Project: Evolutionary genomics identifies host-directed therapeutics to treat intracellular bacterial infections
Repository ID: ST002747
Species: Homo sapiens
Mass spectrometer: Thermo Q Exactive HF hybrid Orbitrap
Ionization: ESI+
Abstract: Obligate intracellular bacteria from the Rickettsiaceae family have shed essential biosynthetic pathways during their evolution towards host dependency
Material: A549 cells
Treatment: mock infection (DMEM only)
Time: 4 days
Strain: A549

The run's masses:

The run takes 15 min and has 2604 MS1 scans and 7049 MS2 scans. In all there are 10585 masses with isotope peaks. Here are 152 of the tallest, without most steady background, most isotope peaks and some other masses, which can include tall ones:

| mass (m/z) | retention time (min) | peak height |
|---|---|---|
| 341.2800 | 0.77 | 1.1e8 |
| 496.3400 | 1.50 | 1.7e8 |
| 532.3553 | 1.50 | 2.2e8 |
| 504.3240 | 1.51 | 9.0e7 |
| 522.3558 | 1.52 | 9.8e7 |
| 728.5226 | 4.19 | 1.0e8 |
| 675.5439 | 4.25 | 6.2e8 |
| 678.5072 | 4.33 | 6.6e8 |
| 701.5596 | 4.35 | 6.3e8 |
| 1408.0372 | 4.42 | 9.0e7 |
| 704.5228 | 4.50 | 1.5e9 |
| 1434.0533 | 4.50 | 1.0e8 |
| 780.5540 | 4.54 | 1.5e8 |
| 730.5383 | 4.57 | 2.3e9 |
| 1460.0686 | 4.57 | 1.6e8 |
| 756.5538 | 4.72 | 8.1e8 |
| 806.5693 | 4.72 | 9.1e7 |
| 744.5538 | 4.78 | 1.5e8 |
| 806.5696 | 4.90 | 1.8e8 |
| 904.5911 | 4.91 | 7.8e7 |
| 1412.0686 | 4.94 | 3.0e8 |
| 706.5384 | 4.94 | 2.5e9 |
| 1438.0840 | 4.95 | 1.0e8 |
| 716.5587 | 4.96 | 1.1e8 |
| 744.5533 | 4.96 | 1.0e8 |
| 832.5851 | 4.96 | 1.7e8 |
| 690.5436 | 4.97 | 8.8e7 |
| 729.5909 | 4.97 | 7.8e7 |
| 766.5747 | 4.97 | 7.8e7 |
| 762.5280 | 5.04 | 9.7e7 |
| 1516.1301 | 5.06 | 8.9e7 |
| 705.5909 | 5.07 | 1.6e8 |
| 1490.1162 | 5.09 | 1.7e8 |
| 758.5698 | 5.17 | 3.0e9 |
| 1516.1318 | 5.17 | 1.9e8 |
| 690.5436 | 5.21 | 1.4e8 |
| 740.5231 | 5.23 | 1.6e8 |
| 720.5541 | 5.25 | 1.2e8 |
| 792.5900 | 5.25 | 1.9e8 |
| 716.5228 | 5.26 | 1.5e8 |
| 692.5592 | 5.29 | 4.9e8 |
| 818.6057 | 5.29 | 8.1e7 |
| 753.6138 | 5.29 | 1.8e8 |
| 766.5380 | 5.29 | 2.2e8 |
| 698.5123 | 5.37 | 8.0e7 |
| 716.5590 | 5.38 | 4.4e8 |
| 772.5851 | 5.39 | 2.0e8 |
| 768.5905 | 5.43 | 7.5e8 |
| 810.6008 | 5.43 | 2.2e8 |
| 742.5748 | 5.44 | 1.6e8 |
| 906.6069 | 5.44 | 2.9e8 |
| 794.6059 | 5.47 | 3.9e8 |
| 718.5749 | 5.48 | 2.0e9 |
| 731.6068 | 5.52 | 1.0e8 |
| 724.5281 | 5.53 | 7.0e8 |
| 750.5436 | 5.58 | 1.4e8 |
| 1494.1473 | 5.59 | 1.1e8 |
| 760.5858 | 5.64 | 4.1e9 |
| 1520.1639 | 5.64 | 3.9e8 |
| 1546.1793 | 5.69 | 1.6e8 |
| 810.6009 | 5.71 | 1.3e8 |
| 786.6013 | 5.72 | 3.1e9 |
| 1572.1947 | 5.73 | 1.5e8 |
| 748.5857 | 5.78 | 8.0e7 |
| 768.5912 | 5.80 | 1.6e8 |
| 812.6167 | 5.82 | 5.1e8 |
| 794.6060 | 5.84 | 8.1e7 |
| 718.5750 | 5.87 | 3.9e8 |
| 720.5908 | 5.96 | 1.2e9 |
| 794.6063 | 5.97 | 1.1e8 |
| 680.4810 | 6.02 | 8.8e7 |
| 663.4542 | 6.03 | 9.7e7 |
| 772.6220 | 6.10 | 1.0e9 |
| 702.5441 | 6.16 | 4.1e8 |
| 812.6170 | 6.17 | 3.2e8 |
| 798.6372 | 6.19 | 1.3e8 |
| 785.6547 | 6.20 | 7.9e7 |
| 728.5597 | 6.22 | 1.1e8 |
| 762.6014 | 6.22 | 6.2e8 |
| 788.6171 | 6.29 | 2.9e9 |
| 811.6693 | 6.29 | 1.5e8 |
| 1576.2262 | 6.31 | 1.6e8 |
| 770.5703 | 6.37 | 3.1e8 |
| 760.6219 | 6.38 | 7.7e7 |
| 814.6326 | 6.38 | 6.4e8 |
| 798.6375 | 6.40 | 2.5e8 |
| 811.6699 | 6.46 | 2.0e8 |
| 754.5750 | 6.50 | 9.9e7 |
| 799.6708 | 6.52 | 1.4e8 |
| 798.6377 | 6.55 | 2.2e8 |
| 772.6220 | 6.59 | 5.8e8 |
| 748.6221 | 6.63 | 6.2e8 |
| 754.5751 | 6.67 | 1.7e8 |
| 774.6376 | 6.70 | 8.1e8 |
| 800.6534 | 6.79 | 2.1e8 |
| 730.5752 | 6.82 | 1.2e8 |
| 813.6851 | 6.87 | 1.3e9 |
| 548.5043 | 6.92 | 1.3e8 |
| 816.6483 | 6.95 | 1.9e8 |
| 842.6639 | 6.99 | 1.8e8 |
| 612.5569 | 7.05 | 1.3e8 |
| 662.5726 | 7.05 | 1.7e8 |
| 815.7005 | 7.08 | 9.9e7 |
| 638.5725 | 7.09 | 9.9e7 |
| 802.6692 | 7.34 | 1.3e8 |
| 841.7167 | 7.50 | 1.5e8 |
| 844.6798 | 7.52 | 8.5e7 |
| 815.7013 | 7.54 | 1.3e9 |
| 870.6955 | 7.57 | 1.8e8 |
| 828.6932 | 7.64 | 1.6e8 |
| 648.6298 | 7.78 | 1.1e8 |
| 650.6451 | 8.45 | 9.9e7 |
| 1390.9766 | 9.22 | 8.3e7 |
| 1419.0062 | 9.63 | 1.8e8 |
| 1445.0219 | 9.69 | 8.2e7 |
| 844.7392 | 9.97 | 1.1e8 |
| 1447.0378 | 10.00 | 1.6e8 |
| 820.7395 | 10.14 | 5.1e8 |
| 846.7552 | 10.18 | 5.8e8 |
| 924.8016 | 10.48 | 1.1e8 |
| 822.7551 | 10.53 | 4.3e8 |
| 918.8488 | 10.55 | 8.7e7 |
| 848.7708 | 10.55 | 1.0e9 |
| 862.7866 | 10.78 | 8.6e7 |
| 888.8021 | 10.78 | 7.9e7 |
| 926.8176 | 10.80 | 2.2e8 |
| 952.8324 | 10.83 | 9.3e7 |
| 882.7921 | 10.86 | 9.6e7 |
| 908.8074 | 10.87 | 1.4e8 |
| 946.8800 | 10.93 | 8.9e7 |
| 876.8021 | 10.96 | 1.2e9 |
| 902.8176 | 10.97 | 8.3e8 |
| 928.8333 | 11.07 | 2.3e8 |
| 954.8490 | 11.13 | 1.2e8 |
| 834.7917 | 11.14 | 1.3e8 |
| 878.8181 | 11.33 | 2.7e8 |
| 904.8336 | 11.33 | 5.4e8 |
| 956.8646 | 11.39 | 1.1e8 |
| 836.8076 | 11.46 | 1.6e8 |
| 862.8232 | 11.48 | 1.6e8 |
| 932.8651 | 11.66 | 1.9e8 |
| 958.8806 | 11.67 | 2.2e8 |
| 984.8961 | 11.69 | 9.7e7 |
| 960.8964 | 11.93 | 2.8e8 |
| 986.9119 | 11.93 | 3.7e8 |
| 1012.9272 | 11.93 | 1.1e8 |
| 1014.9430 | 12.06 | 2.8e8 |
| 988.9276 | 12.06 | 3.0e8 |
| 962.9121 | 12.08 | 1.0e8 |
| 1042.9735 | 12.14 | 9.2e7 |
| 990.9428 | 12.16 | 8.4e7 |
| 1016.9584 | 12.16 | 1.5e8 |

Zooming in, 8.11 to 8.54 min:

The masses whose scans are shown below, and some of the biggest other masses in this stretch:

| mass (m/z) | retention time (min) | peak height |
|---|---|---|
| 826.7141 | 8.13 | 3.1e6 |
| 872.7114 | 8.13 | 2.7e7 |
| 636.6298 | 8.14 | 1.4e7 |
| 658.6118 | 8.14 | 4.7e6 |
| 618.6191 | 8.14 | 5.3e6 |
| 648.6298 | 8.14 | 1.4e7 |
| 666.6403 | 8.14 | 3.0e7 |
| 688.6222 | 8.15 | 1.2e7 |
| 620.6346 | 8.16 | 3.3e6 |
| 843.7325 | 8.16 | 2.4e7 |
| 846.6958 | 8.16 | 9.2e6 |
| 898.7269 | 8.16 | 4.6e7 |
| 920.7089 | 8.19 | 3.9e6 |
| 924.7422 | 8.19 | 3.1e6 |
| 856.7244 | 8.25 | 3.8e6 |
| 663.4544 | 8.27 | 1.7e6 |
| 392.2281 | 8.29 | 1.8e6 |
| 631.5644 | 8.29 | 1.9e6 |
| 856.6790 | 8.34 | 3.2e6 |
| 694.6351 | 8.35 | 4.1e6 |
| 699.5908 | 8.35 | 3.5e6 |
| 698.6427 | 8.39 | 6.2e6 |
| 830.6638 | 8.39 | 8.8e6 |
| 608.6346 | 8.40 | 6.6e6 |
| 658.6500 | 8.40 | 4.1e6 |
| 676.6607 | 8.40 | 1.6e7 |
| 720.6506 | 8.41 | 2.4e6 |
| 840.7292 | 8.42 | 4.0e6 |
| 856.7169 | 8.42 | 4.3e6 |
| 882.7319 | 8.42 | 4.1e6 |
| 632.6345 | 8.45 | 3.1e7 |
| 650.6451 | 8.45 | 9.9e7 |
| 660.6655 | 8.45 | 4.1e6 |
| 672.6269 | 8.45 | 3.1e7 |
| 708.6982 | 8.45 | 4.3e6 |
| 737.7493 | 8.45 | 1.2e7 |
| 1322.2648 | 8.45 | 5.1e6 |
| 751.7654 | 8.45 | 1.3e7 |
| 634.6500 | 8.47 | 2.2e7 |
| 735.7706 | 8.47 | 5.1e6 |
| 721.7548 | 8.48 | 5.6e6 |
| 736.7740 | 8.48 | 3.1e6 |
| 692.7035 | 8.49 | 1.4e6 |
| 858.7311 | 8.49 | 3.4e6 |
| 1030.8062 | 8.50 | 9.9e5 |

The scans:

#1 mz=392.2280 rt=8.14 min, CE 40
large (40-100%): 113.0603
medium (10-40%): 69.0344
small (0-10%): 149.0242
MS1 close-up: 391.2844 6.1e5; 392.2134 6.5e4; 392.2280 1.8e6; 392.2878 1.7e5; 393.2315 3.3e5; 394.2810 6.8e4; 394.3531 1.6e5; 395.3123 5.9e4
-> Ion formula C18H34NO8+; adduct and structure open.
Peak assignments:
- 69.0344: C4H5O+
- 113.0603: C6H9O2+

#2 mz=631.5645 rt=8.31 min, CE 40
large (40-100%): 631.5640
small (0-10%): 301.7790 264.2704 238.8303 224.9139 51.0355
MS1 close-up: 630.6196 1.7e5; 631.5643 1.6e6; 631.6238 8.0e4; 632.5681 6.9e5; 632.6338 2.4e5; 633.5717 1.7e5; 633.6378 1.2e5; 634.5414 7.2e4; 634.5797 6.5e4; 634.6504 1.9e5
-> Reads as inorganic or metal-containing ion.

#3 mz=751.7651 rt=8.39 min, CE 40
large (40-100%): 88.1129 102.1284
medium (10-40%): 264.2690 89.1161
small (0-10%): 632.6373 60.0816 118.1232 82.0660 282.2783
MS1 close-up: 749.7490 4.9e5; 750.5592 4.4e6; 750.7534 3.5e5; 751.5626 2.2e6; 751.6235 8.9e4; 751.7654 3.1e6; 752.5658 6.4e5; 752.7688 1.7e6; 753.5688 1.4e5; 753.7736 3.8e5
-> By mass alone: 118.1232 C6H16NO+, 102.1284 C6H16N+, 88.1129 C5H14N+, 82.0660 C5H8N+, 60.0816 C3H10N+.

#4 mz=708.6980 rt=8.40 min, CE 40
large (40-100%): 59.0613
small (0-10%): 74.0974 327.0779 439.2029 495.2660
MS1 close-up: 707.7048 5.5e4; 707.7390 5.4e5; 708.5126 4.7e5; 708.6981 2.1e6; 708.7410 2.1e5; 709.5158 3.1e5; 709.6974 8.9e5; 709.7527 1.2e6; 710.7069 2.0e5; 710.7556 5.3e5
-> By mass alone: 74.0974 C4H12N+, 59.0613 C2H7N2+. Candidate ion formulas, none certain: C44H90N3O3+, score 0.18.

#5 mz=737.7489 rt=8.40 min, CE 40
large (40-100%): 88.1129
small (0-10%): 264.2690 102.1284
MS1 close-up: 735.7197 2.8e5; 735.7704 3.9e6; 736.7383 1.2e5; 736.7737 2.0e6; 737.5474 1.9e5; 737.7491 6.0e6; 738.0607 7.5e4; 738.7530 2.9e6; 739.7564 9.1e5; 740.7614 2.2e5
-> Candidate ion formulas, none certain: C47H97N2O3+, score 0.88. If right, neutral C47H96N2O3, [M+H]+. Assuming C47H97N2O3+: assigned ions: 102.1284 C6H16N+, 88.1129 C5H14N+.

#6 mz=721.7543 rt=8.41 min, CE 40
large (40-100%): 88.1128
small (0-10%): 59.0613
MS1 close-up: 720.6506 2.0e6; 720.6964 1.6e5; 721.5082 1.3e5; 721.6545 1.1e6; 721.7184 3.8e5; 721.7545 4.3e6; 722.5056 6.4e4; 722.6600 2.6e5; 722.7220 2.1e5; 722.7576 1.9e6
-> Candidate ion formulas, none certain: C47H97N2O2+, score 0.78. Assuming C47H97N2O2+: fragments: 88.1128 C5H14N+, 59.0613 C2H7N2+.

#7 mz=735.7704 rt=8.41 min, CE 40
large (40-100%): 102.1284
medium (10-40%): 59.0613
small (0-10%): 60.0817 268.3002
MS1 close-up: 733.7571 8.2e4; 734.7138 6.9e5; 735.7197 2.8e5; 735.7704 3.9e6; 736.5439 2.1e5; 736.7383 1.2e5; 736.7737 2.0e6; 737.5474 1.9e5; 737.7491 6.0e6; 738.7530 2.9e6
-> Candidate ion formulas, none certain: C48H99N2O2+, score 0.66. Assuming C48H99N2O2+: assigned ions: 102.1284 C6H16N+, 60.0817 C3H10N+, 59.0613 C2H7N2+.

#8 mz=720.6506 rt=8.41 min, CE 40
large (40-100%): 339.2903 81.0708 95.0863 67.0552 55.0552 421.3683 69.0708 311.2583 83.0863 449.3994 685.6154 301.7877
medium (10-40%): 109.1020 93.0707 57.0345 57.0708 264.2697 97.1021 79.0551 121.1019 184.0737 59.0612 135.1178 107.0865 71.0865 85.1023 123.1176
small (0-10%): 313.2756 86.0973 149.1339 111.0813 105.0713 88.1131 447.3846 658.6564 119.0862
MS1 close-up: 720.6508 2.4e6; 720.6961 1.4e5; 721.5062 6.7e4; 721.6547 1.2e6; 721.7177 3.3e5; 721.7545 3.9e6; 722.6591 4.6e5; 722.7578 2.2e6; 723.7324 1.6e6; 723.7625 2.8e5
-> Ion formula C45H86NO5+; adduct and structure open.
Peak assignments:
- 55.0552: C4H7+
- 57.0345: C3H5O+
- 57.0708: C4H9+
- 67.0552: C5H7+
- 69.0708: C5H9+
- 71.0865: C5H11+
- 79.0551: C6H7+
- 81.0708: C6H9+
- 83.0863: C6H11+
- 85.1023: C6H13+
- 93.0707: C7H9+
- 95.0863: C7H11+
- 97.1021: C7H13+
- 105.0713: C8H9+
- 107.0865: C8H11+
- 109.1020: C8H13+
- 111.0813: C7H11O+
- 119.0862: C9H11+
- 121.1019: C9H13+
- 123.1176: C9H15+
- 135.1178: C10H15+
- 149.1339: C11H17+
- 264.2697: C18H34N+
- 313.2756: C19H37O3+
- 658.6564: C44H84NO2+ (loss of CH2O3)
- 685.6154: C45H81O4+ (loss of H2O + NH3)

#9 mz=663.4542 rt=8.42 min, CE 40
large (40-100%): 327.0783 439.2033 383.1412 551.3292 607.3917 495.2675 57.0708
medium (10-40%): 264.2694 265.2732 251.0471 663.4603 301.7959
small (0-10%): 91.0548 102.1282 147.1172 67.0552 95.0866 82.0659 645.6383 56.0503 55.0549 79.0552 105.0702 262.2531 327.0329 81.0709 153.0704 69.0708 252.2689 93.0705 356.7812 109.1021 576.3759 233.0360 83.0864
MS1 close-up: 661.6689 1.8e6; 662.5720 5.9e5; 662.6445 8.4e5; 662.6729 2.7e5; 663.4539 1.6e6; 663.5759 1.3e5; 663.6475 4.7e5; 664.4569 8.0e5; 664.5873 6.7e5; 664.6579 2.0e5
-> Best ion formula, uncertain: C42H64O4P+. The call may need more than this one scan.

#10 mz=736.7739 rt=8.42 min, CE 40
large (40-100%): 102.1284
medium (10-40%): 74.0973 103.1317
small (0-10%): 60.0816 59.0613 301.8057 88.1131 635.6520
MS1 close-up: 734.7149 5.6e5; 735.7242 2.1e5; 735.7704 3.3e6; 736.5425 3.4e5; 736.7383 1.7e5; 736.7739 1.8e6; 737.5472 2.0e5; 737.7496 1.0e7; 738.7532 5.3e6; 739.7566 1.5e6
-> By mass alone: 102.1284 C6H16N+, 74.0973 C4H12N+, 60.0816 C3H10N+, 59.0613 C2H7N2+. Candidate ion formulas, none certain: C49H102NS+, score 0.08.

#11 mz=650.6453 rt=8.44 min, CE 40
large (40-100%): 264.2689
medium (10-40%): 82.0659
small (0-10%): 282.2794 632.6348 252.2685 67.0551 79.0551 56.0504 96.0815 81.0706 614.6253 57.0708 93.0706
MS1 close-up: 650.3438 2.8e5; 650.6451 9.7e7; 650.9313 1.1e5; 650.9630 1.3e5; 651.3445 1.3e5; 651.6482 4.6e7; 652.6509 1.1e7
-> ceramide; Cer 18:1;O2/24:0; C42H83NO3; [M+H]+.
Peak assignments:
- 56.0504: C3H6N+
- 67.0551: C5H7+
- 79.0551: C6H7+
- 81.0706: C6H9+
- 82.0659: C5H8N+
- 96.0815: C6H10N+

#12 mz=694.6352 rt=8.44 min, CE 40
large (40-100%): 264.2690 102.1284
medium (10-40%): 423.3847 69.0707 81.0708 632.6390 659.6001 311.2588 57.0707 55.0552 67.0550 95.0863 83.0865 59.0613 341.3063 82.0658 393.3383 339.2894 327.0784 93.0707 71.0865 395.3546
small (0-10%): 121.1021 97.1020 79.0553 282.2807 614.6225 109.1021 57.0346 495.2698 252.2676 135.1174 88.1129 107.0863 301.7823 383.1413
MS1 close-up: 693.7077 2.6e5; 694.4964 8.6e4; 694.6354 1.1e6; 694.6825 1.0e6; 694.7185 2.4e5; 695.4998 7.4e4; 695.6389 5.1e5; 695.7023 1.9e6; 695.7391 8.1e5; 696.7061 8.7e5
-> Ion formula C43H84NO5+; adduct and structure open. The spectrum may be mixed.
Peak assignments:
- 55.0552: C4H7+
- 57.0346: C3H5O+
- 57.0707: C4H9+
- 67.0550: C5H7+
- 69.0707: C5H9+
- 71.0865: C5H11+
- 79.0553: C6H7+
- 81.0708: C6H9+
- 83.0865: C6H11+
- 93.0707: C7H9+
- 95.0863: C7H11+
- 97.1020: C7H13+
- 107.0863: C8H11+
- 109.1021: C8H13+
- 121.1021: C9H13+
- 135.1174: C10H15+
- 282.2807: C18H36NO+
- 341.3063: C21H41O3+
- 393.3383: C25H45O3+
- 395.3546: C25H47O3+
- 423.3847: C27H51O3+
- 632.6390: C42H82NO2+ (loss of CH2O3)
- 659.6001: C43H79O4+ (loss of H2O + NH3)

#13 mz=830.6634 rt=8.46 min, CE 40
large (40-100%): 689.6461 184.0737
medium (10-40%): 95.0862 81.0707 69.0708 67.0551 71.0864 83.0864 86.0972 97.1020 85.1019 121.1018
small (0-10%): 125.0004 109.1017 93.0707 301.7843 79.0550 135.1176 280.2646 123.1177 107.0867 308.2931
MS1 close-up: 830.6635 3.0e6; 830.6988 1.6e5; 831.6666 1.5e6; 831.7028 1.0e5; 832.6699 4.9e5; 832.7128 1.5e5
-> Ion formula C47H93NO8P+; adduct and structure open. Class: Glycerophospholipids.
Peak assignments:
- 67.0551: C5H7+
- 69.0708: C5H9+
- 71.0864: C5H11+
- 79.0550: C6H7+
- 81.0707: C6H9+
- 83.0864: C6H11+
- 85.1019: C6H13+
- 86.0972: C5H12N+
- 93.0707: C7H9+
- 95.0862: C7H11+
- 97.1020: C7H13+
- 107.0867: C8H11+
- 109.1017: C8H13+
- 121.1018: C9H13+
- 123.1177: C9H15+
- 125.0004: C2H6O4P+
- 135.1176: C10H15+
- 184.0737: C5H15NO4P+
- 280.2646: C18H34NO+

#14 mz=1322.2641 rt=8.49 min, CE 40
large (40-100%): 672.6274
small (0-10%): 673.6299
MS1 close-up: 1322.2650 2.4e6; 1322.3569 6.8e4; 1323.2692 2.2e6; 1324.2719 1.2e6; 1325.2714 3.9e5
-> Elutes with scan 11, and together they fit one molecule, C42H83NO3, as [M+H]+ there and [2M+Na]+ here. That would make the ion C84H166N2NaO6+.

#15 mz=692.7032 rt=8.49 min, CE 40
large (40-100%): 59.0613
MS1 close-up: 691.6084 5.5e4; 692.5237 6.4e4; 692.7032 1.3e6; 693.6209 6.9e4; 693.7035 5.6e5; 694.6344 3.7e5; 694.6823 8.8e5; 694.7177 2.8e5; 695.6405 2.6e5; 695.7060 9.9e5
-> By mass alone: 59.0613 C2H7N2+. Candidate ion formulas, none certain: C44H90N3O2+, score 0.57.

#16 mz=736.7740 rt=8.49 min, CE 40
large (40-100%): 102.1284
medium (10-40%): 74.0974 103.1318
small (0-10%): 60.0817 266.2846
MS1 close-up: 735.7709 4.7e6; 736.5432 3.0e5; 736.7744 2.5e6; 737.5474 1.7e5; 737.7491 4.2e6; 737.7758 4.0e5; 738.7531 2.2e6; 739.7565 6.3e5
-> By mass alone: 102.1284 C6H16N+, 74.0974 C4H12N+, 60.0817 C3H10N+.

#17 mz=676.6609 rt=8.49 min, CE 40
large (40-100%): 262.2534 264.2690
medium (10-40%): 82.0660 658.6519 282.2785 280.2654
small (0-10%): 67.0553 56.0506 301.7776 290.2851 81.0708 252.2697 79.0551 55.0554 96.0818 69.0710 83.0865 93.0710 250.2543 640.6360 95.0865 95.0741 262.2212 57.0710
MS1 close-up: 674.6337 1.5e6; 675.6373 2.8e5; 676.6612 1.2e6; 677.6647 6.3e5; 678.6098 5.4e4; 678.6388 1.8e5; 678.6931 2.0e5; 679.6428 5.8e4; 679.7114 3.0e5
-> Ion formula C44H86NO3+; adduct and structure open.

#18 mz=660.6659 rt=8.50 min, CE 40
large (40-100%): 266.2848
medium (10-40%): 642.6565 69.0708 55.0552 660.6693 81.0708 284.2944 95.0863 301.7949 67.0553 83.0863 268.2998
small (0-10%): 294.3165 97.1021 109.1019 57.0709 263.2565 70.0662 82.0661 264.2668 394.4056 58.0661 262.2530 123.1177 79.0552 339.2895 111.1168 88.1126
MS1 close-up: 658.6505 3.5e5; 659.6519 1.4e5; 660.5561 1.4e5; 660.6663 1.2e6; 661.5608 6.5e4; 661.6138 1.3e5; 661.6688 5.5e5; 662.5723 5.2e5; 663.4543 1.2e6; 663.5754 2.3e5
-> Ion formula C44H86NO2+; adduct and structure open.

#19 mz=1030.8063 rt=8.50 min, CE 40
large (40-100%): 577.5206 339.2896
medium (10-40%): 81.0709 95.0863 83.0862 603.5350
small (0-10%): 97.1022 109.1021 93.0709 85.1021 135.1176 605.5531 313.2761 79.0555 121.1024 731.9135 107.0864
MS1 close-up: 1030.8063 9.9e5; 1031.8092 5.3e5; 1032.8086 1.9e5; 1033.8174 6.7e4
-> By mass alone: 135.1176 C10H15+, 109.1021 C8H13+, 97.1022 C7H13+, 95.0863 C7H11+, 93.0709 C7H9+, 85.1021 C6H13+, 83.0862 C6H11+, 81.0709 C6H9+.

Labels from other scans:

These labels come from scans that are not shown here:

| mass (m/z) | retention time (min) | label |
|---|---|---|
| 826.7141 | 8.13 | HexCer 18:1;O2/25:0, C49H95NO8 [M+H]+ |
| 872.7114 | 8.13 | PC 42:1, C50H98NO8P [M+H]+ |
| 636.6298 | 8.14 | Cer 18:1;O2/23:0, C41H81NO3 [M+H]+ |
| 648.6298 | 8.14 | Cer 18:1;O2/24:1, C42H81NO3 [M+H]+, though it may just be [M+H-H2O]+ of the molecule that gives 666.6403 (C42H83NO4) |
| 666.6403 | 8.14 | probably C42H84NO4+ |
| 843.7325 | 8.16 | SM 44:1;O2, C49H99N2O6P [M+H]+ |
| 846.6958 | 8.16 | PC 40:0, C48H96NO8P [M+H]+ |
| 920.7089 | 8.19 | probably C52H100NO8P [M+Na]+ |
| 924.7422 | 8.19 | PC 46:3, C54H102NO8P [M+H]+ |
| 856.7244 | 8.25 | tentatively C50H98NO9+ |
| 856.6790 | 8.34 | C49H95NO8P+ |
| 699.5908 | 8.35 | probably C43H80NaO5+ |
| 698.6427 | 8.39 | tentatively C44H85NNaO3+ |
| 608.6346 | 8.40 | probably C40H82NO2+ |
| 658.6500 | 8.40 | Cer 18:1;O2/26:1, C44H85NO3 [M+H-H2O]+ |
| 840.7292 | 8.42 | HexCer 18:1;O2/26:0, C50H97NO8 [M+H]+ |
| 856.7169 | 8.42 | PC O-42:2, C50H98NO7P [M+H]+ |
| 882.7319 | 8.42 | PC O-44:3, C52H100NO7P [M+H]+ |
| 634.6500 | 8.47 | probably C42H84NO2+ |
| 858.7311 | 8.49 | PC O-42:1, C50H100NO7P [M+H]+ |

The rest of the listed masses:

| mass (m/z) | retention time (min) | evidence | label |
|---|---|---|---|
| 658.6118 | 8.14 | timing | probably [M+Na]+ of the molecule that gives 636.6298 (Cer 18:1;O2/23:0) |
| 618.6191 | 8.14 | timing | probably [M+H-H2O]+ of the molecule that gives 636.6298 (Cer 18:1;O2/23:0) |
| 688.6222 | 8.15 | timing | probably [M+Na]+ of the molecule that gives 666.6403 (C42H83NO4) |
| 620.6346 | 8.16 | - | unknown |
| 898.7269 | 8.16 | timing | probably [M+H]+ of the molecule that gives 920.7089 (C52H100NO8P) |
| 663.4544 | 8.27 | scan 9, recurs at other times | tentatively C42H64O4P+ (perhaps background, or a peak's tail) |
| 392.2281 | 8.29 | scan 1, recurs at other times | C18H34NO8+ (perhaps background, or a peak's tail) |
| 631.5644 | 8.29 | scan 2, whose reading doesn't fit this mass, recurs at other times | unknown (perhaps background, or a peak's tail) |
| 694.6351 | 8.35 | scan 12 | C43H84NO5+ (the spectrum may be mixed) |
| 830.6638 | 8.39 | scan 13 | C47H93NO8P+ |
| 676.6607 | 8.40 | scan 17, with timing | probably [M+H]+ of the molecule that gives 658.6500 (Cer 18:1;O2/26:1) |
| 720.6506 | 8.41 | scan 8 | C45H86NO5+ |
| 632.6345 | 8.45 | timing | probably [M+H-H2O]+ of the molecule that gives 650.6451 (Cer 18:1;O2/24:0) |
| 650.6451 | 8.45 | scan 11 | Cer 18:1;O2/24:0, C42H83NO3 [M+H]+ |
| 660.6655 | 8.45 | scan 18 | probably C44H86NO2+ |
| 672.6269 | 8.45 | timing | probably [M+Na]+ of the molecule that gives 650.6451 (Cer 18:1;O2/24:0) |
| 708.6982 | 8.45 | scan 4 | unknown |
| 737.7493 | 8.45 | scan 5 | unknown |
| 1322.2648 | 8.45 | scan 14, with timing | probably [2M+Na]+ of the molecule that gives 650.6451 (Cer 18:1;O2/24:0) |
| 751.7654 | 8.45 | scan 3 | unknown |
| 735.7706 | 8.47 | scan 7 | unknown |
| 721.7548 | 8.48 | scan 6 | unknown |
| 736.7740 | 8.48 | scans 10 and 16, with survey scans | probably an isotope peak of 735.7706 |
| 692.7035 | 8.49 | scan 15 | unknown |
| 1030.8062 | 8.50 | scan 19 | unknown |

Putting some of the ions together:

- At 8.14 min, 3 masses probably come from one molecule, Cer 18:1;O2/23:0 (C41H81NO3): 636.6298 [M+H]+, 658.6118 [M+Na]+ and 618.6191 [M+H-H2O]+.
- At 8.14 min, 2 masses probably come from one molecule, C42H83NO4: 666.6403 [M+H]+ and 688.6222 [M+Na]+.
- At 8.19 min, 2 masses probably come from one molecule, C52H100NO8P: 920.7089 [M+Na]+ and 898.7269 [M+H]+.
- At 8.40 min, 2 masses probably come from one molecule, Cer 18:1;O2/26:1 (C44H85NO3): 658.6500 [M+H-H2O]+ and 676.6607 [M+H]+.
- At 8.45 min, 4 masses probably come from one molecule, Cer 18:1;O2/24:0 (C42H83NO3): 650.6451 [M+H]+, 672.6269 [M+Na]+, 632.6345 [M+H-H2O]+ and 1322.2648 [2M+Na]+.